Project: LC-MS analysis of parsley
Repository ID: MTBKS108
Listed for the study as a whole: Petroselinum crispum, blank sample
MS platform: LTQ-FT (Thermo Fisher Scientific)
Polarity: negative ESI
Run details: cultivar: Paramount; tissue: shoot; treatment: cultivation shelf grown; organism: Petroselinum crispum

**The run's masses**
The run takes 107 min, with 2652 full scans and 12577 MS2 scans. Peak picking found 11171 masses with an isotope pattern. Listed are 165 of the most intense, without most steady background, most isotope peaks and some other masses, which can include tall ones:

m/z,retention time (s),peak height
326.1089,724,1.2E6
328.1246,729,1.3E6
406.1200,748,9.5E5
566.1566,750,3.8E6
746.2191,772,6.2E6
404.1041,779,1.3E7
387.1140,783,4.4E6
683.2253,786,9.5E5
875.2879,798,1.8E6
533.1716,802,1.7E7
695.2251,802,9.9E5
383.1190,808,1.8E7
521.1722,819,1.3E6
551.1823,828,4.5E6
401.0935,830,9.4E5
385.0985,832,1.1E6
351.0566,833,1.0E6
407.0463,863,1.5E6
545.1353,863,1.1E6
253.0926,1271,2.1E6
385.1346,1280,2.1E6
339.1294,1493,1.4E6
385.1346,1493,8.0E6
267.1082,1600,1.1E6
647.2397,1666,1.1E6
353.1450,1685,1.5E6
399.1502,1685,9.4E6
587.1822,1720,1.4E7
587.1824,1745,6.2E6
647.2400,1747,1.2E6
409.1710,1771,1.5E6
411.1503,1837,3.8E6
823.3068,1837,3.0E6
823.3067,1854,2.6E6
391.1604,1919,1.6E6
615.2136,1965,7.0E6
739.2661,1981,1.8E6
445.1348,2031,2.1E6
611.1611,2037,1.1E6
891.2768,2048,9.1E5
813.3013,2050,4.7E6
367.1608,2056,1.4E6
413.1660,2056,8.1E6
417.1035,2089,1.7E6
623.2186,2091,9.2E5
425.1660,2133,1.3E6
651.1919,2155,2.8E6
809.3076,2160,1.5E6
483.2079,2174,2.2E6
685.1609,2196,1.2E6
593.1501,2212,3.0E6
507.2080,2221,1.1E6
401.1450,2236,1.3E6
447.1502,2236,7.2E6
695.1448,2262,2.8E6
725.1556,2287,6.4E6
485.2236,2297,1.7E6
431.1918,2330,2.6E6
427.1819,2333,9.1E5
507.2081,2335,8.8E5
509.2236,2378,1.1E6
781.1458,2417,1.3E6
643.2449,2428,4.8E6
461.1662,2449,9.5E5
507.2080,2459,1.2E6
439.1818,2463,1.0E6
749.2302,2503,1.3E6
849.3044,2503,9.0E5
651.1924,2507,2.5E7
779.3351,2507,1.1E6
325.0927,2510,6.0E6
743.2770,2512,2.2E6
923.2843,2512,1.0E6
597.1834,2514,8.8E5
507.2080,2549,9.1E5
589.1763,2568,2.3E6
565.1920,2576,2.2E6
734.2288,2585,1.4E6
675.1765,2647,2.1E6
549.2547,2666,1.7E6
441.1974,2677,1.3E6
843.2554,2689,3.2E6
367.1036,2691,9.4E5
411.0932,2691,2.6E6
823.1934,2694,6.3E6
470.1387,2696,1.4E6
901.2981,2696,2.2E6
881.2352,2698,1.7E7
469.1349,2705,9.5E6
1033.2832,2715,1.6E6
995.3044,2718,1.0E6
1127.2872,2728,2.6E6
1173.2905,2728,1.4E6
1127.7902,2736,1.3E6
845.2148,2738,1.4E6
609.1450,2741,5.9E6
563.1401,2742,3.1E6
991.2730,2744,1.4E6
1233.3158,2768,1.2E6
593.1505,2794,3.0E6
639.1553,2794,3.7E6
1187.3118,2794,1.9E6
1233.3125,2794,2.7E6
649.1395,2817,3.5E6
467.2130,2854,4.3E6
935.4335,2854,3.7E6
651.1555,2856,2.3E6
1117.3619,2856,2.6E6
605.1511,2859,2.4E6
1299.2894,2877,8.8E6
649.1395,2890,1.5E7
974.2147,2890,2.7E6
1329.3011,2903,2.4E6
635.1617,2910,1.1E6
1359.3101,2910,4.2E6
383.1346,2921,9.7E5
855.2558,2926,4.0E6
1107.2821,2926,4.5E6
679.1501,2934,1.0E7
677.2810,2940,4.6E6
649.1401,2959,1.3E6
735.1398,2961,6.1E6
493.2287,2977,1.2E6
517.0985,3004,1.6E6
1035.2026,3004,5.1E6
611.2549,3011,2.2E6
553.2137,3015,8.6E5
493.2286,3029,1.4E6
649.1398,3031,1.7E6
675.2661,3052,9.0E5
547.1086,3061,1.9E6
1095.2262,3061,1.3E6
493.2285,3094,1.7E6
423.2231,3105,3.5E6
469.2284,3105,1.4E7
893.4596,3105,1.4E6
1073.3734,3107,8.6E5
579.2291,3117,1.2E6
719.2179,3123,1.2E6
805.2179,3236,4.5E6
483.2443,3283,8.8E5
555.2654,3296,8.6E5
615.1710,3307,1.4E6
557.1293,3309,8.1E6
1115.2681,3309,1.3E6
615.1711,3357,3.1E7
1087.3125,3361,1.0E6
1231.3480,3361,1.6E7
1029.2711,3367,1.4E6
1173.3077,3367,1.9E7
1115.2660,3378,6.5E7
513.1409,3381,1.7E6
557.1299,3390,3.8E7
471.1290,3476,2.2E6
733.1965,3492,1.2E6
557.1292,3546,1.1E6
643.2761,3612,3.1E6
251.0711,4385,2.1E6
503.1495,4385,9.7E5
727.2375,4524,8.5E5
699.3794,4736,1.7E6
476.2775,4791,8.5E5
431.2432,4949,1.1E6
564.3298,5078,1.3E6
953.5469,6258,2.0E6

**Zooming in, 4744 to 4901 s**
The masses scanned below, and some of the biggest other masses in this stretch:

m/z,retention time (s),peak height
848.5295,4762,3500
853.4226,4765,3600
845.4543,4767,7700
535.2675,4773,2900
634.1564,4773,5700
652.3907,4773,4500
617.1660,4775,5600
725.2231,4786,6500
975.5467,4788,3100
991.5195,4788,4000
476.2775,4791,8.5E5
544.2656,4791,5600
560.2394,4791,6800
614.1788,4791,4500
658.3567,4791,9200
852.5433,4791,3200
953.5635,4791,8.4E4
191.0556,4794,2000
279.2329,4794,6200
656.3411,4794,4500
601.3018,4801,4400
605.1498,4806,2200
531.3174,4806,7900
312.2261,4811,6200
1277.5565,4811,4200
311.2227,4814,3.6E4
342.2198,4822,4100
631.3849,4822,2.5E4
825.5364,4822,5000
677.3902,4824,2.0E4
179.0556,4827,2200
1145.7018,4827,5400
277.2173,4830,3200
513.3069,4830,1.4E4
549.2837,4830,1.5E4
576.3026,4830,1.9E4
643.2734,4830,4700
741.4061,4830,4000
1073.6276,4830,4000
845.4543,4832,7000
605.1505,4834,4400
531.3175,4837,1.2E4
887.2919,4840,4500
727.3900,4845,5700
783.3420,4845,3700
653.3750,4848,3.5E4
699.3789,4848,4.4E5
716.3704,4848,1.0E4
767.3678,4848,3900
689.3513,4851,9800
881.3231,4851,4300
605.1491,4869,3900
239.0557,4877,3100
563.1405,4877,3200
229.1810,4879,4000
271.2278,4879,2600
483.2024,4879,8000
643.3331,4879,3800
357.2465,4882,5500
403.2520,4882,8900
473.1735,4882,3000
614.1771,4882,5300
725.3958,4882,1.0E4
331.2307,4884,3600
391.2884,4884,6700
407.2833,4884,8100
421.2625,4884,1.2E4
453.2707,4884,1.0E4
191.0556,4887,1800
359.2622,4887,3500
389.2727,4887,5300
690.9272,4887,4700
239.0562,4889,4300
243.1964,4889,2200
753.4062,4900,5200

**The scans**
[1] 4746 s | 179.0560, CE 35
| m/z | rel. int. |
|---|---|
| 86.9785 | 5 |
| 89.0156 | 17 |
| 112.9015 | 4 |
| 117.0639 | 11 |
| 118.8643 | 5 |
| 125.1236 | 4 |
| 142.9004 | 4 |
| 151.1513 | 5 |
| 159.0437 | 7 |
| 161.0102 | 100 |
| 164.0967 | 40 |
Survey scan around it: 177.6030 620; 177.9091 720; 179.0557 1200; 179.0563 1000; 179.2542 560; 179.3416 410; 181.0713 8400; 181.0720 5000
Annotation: Best ion formula, uncertain: C6H11O6-. Some main peaks are unassigned, so the spectrum may be mixed. The spectrum may be mixed.

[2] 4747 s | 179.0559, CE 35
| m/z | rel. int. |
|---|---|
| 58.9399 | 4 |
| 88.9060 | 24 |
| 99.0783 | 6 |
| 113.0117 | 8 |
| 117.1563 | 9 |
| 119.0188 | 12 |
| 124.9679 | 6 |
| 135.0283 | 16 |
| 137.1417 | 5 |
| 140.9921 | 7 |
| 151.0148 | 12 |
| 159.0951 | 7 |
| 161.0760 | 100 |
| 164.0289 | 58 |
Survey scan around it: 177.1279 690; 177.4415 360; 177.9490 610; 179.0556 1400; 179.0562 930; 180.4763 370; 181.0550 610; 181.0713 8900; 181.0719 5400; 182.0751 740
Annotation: Best ion formula, uncertain: C6H11O6-. Some main peaks are unassigned, so the spectrum may be mixed.

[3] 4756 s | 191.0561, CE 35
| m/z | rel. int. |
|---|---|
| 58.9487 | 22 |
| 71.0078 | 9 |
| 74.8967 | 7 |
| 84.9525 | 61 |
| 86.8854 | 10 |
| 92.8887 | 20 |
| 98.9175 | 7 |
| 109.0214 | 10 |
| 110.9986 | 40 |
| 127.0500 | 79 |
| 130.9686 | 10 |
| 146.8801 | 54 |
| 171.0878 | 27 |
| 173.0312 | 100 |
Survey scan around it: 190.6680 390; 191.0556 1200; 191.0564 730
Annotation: Best ion formula, uncertain: C7H11O6-. Some main peaks are unassigned, so the spectrum may be mixed.

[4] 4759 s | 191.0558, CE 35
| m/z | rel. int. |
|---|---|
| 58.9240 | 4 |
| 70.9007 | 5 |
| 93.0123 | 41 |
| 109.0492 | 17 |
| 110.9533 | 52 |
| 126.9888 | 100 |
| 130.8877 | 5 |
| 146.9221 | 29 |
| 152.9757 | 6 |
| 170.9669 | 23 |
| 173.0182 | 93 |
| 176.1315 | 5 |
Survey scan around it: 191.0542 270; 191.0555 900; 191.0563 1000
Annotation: Best ion formula, uncertain: C7H11O6-. Some main peaks are unassigned, so the spectrum may be mixed. The spectrum may be mixed.

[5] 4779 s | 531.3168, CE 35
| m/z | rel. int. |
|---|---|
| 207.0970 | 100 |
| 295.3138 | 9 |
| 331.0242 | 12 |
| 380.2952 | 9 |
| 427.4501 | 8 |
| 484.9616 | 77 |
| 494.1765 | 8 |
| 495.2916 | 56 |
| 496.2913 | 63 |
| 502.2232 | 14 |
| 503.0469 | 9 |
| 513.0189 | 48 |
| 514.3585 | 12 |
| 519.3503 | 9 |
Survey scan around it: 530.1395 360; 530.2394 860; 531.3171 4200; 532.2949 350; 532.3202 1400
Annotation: Best ion formula, uncertain: C27H47O10-. Some main peaks are unassigned, so the spectrum may be mixed.

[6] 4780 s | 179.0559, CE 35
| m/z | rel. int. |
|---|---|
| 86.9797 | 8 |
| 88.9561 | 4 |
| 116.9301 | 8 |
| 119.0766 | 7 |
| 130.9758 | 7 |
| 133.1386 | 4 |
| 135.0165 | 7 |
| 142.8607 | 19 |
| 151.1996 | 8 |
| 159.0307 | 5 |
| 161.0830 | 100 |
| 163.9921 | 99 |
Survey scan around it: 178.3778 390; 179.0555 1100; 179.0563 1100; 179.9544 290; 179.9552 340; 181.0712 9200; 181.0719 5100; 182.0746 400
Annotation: Best ion formula, uncertain: C6H11O6-. Some main peaks are unassigned, so the spectrum may be mixed. The spectrum may be mixed.

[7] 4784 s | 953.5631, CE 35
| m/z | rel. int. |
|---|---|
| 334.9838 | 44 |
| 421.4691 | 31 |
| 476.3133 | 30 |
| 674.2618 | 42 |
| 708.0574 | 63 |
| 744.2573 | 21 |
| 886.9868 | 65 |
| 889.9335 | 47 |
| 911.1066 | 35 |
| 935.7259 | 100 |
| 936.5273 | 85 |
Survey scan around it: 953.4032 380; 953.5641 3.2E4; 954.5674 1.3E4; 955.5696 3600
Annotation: Best ion formula, uncertain: C46H87N2O14P2-. This ion alone may not settle the call. Some main peaks are unassigned, so the spectrum may be mixed.

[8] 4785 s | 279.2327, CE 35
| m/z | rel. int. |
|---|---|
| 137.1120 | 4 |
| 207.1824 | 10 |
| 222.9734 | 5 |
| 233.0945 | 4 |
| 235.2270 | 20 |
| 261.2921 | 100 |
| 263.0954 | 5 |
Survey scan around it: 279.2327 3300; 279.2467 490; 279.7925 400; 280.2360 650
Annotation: Best ion formula, uncertain: C18H31O2-. Some main peaks are unassigned, so the spectrum may be mixed.

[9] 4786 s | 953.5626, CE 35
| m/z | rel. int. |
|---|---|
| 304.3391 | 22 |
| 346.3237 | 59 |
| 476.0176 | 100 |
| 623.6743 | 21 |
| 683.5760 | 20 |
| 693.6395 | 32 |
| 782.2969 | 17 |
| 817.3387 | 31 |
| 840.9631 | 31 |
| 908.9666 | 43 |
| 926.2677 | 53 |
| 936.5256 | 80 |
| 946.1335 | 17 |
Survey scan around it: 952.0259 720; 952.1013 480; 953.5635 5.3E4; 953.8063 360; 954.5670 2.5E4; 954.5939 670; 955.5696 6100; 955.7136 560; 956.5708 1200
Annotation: Best ion formula, uncertain: C46H87N2O14P2-. This ion alone may not settle the call.

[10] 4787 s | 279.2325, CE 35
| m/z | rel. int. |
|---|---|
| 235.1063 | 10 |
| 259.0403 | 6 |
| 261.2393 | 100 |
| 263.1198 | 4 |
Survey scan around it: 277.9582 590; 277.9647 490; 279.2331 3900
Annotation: Best ion formula, uncertain: C18H31O2-. A better scan would help confirm this. Some main peaks are unassigned, so the spectrum may be mixed.

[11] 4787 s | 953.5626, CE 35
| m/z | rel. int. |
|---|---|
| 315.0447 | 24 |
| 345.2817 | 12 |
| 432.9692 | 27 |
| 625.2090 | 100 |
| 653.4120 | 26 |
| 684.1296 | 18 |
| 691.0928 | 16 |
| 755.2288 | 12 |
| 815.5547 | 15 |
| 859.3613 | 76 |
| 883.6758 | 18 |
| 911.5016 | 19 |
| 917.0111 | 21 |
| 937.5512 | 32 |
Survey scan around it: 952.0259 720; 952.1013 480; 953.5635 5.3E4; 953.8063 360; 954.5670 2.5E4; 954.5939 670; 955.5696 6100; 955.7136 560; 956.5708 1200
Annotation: Best ion formula, uncertain: C46H87N2O14P2-. This ion alone may not settle the call.

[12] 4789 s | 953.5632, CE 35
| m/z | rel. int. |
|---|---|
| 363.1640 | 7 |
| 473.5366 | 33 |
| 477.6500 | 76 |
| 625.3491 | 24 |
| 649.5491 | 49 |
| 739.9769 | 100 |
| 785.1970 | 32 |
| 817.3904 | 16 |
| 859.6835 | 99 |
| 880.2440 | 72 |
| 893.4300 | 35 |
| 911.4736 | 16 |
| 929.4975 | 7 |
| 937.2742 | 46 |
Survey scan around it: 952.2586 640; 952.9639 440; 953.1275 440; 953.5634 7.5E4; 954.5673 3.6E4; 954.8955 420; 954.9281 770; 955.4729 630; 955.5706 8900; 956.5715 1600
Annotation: Best ion formula, uncertain: C46H87N2O14P2-. This ion alone may not settle the call. Some main peaks are unassigned, so the spectrum may be mixed.

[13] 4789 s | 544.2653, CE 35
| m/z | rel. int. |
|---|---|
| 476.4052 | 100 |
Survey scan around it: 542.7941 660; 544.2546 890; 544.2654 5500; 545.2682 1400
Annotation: Best ion formula, uncertain: C24H44NNaO9P-. This ion alone may not settle the call. Some main peaks are unassigned, so the spectrum may be mixed.

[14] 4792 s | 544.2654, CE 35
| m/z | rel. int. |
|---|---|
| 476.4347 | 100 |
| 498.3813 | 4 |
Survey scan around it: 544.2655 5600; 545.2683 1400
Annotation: Best ion formula, uncertain: C24H44NNaO9P-. This ion alone may not settle the call. Some main peaks are unassigned, so the spectrum may be mixed.

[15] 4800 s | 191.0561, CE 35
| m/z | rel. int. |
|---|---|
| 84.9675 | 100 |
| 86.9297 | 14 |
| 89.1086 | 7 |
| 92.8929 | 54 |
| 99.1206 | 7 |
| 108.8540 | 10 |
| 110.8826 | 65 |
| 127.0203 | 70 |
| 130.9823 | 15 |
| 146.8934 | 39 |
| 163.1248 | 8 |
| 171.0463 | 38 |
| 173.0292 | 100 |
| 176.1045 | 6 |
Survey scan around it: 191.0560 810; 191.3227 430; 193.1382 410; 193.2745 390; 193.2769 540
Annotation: Best ion formula, uncertain: C7H11O6-. Some main peaks are unassigned, so the spectrum may be mixed.

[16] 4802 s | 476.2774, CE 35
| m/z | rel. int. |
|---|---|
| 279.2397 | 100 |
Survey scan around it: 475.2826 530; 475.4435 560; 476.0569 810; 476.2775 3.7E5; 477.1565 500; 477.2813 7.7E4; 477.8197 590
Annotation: Best ion formula, uncertain: C23H43NO7P-. A better scan would help confirm this.

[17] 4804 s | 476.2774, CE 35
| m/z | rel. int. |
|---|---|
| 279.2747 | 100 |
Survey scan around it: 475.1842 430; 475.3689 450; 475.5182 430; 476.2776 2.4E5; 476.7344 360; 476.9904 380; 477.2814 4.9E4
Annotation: Best ion formula, uncertain: C23H43NO7P-. A better scan would help confirm this.

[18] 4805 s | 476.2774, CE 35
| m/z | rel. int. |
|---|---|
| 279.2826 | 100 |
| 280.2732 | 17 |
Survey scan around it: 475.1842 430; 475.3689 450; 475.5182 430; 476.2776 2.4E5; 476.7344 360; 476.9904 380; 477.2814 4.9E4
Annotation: Best ion formula, uncertain: C23H43NO7P-. A better scan would help confirm this.

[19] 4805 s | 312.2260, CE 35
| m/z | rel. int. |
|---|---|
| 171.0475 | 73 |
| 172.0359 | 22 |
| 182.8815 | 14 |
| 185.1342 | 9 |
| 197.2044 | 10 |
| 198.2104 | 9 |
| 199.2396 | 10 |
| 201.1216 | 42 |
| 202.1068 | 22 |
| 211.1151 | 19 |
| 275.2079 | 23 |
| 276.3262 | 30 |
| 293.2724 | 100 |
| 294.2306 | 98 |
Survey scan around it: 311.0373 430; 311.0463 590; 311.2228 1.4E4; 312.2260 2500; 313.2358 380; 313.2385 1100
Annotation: Best ion formula, uncertain: C18H31O4-. The selected precursor is its M+1 isotope peak.

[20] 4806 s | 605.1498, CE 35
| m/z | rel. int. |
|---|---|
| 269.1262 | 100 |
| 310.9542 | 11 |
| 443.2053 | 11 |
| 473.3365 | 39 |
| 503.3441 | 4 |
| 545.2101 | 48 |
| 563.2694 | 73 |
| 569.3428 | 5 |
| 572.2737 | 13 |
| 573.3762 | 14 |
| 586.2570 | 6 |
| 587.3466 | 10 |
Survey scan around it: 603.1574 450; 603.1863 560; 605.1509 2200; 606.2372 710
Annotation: Best ion formula, uncertain: C28H29O15-. A better scan would help confirm this. Some main peaks are unassigned, so the spectrum may be mixed.

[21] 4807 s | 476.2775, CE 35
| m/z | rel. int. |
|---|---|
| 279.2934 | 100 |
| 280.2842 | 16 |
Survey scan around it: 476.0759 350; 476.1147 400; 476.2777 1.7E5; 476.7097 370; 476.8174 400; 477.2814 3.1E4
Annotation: Probably LPE 18:2, C23H44NO7P, as [M-H]-. A better scan would help confirm this. Confidence 0.70.

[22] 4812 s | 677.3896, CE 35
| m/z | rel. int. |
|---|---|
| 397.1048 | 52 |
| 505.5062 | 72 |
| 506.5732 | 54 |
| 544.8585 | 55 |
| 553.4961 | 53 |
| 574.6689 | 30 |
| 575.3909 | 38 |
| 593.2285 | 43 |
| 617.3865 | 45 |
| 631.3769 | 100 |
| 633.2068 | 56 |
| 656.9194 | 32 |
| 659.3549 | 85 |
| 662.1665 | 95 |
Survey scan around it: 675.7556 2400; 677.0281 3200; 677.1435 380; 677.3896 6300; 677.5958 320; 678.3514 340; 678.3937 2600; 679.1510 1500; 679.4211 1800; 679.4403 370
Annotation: Best ion formula, uncertain: C37H57O11-. Some main peaks are unassigned, so the spectrum may be mixed.

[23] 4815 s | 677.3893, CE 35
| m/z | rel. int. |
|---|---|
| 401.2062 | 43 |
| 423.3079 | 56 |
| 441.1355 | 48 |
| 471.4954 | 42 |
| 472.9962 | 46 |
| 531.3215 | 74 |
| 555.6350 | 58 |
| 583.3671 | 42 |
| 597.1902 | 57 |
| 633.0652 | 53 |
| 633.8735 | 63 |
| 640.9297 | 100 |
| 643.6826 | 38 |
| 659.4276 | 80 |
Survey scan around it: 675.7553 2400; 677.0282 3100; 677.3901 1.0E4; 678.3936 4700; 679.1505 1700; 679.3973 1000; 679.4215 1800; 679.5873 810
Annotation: Best ion formula, uncertain: C37H57O11-. Some main peaks are unassigned, so the spectrum may be mixed.

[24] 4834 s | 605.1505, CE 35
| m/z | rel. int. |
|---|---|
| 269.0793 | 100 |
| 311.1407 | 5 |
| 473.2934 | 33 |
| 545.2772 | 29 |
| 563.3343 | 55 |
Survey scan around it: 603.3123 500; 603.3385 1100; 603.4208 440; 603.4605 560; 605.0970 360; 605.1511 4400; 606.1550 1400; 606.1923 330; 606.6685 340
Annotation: Best ion formula, uncertain: C28H29O15-. A better scan would help confirm this. Some main peaks are unassigned, so the spectrum may be mixed.

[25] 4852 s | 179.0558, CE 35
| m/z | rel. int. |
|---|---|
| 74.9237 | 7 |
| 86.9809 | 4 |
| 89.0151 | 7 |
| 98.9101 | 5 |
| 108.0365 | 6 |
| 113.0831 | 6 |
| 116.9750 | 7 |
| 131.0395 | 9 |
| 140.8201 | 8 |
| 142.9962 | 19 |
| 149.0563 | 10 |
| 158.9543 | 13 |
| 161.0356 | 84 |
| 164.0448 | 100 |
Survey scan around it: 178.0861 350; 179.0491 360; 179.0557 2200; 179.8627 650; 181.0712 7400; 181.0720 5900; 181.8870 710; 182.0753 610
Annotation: Best ion formula, uncertain: C6H11O6-. A better scan would help confirm this. Some main peaks are unassigned, so the spectrum may be mixed.

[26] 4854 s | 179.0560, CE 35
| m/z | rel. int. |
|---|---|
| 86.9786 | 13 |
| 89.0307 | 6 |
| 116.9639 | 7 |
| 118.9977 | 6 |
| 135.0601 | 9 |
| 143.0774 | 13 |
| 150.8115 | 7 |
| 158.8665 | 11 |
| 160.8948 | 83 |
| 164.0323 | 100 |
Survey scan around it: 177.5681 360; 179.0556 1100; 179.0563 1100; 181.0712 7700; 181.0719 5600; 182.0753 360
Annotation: Composition C6H11O6-; not identified further. Some main peaks are unassigned, so the spectrum may be mixed.

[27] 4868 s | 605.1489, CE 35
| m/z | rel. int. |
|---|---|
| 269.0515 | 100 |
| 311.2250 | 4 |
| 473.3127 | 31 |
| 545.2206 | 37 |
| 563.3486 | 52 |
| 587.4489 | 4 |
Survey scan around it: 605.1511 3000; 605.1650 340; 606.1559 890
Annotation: Best ion formula, uncertain: C28H29O15-. A better scan would help confirm this. Some main peaks are unassigned, so the spectrum may be mixed.

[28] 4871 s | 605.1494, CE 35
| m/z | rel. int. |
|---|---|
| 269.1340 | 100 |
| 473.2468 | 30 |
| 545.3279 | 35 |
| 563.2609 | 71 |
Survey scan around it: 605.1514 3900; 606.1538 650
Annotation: Best ion formula, uncertain: C28H29O15-. A better scan would help confirm this. Some main peaks are unassigned, so the spectrum may be mixed.

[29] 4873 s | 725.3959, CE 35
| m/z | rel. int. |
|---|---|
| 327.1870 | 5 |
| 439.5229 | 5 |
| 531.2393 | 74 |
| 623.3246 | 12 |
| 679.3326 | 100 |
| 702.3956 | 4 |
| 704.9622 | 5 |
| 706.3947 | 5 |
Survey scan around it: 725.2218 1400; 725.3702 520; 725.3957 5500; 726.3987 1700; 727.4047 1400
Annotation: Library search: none. Ranked ion formulas (unconfirmed): C45H55F2N2O2S-, score 0.11.

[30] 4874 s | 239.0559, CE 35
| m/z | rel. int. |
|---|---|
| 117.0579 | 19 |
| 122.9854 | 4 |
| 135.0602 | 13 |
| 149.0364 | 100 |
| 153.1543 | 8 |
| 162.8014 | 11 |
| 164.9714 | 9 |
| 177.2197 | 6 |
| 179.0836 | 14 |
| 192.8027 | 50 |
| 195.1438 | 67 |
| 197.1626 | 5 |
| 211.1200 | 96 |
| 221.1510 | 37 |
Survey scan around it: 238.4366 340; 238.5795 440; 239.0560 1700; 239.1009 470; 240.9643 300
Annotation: Best ion formula, uncertain: C11H11O6-. Some main peaks are unassigned, so the spectrum may be mixed.

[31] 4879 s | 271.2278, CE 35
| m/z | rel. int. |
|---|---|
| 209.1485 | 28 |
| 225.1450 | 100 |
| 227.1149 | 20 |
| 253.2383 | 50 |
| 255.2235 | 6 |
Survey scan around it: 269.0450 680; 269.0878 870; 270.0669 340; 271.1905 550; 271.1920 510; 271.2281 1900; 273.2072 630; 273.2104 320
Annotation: Best ion formula, uncertain: C16H31O3-. Some main peaks are unassigned, so the spectrum may be mixed.

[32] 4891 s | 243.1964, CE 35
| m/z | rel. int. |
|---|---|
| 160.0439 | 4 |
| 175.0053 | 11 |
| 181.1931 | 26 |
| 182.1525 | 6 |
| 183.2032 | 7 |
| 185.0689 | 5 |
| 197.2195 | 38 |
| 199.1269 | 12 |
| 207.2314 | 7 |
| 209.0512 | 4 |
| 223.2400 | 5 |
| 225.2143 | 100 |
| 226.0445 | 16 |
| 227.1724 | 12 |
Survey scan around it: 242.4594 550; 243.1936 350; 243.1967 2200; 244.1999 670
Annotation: Best ion formula, uncertain: C14H27O3-. Some main peaks are unassigned, so the spectrum may be mixed.

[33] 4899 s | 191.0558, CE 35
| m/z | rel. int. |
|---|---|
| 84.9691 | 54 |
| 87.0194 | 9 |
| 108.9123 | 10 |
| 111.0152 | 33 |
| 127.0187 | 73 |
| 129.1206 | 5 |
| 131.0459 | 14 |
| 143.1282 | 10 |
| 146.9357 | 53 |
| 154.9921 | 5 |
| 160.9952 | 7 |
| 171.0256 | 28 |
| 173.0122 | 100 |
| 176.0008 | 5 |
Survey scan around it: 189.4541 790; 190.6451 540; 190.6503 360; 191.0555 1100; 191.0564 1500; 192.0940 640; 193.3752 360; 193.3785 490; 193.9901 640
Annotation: Best ion formula, uncertain: C7H11O6-. Some main peaks are unassigned, so the spectrum may be mixed. The spectrum may be mixed.

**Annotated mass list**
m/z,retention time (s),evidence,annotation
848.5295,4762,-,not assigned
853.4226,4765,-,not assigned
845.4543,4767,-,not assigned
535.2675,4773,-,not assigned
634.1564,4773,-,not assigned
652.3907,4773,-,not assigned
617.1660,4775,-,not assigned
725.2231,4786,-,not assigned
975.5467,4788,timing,probably [2M+Na-2H]- of the molecule that gives 476.2775 (likely LPE 18:2)
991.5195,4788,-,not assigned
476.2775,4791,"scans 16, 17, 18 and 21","likely LPE 18:2, C23H44NO7P [M-H]-"
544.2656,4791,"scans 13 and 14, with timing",probably [M-H+HCOONa]- of the molecule that gives 476.2775 (likely LPE 18:2)
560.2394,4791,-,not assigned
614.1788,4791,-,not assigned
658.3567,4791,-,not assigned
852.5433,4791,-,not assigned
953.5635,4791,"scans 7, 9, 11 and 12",tentatively C46H87N2O14P2- (the spectrum may be mixed)
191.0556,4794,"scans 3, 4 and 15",tentatively C7H11O6- (the spectrum may be mixed)
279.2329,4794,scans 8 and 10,tentatively C18H31O2- (the spectrum may be mixed)
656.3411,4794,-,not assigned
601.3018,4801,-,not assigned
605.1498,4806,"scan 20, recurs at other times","tentatively C28H29O15- (the spectrum may be mixed) (perhaps background, or a peak's tail)"
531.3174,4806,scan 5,tentatively C27H47O10- (the spectrum may be mixed)
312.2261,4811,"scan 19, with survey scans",probably an isotope peak of 311.2227
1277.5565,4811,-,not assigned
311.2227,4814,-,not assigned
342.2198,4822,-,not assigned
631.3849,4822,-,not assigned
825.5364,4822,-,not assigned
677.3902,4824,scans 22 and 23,tentatively C37H57O11- (the spectrum may be mixed)
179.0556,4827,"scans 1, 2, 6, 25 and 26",tentatively C6H11O6- (the spectrum may be mixed)
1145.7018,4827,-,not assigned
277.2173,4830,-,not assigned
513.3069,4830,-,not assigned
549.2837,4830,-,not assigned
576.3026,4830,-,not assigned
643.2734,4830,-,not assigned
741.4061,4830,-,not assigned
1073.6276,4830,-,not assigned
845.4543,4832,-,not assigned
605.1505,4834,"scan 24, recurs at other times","tentatively C28H29O15- (the spectrum may be mixed) (perhaps background, or a peak's tail)"
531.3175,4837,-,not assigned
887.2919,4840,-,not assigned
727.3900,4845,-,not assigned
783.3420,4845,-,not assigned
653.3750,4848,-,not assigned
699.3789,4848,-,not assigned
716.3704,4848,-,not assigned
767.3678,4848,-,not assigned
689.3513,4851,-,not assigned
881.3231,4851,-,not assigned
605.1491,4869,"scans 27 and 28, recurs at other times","tentatively C28H29O15- (the spectrum may be mixed) (perhaps background, or a peak's tail)"
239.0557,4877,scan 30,tentatively C11H11O6- (the spectrum may be mixed)
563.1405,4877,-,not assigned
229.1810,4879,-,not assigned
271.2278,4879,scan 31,tentatively C16H31O3- (the spectrum may be mixed)
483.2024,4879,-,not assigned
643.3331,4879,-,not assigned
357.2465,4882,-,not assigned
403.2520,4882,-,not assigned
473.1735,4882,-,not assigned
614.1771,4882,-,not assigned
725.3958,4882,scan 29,not assigned
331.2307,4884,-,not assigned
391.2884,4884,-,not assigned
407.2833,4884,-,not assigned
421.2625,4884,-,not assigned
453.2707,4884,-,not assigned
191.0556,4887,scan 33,tentatively C7H11O6- (the spectrum may be mixed)
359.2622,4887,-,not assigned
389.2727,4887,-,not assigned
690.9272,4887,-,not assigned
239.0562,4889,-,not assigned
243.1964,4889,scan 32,tentatively C14H27O3- (the spectrum may be mixed)
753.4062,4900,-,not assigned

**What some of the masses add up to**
- At 4791 s, 3 masses probably come from one molecule, likely LPE 18:2 (C23H44NO7P): 476.2775 [M-H]-, 544.2656 [M-H+HCOONa]- and 975.5467 [2M+Na-2H]-.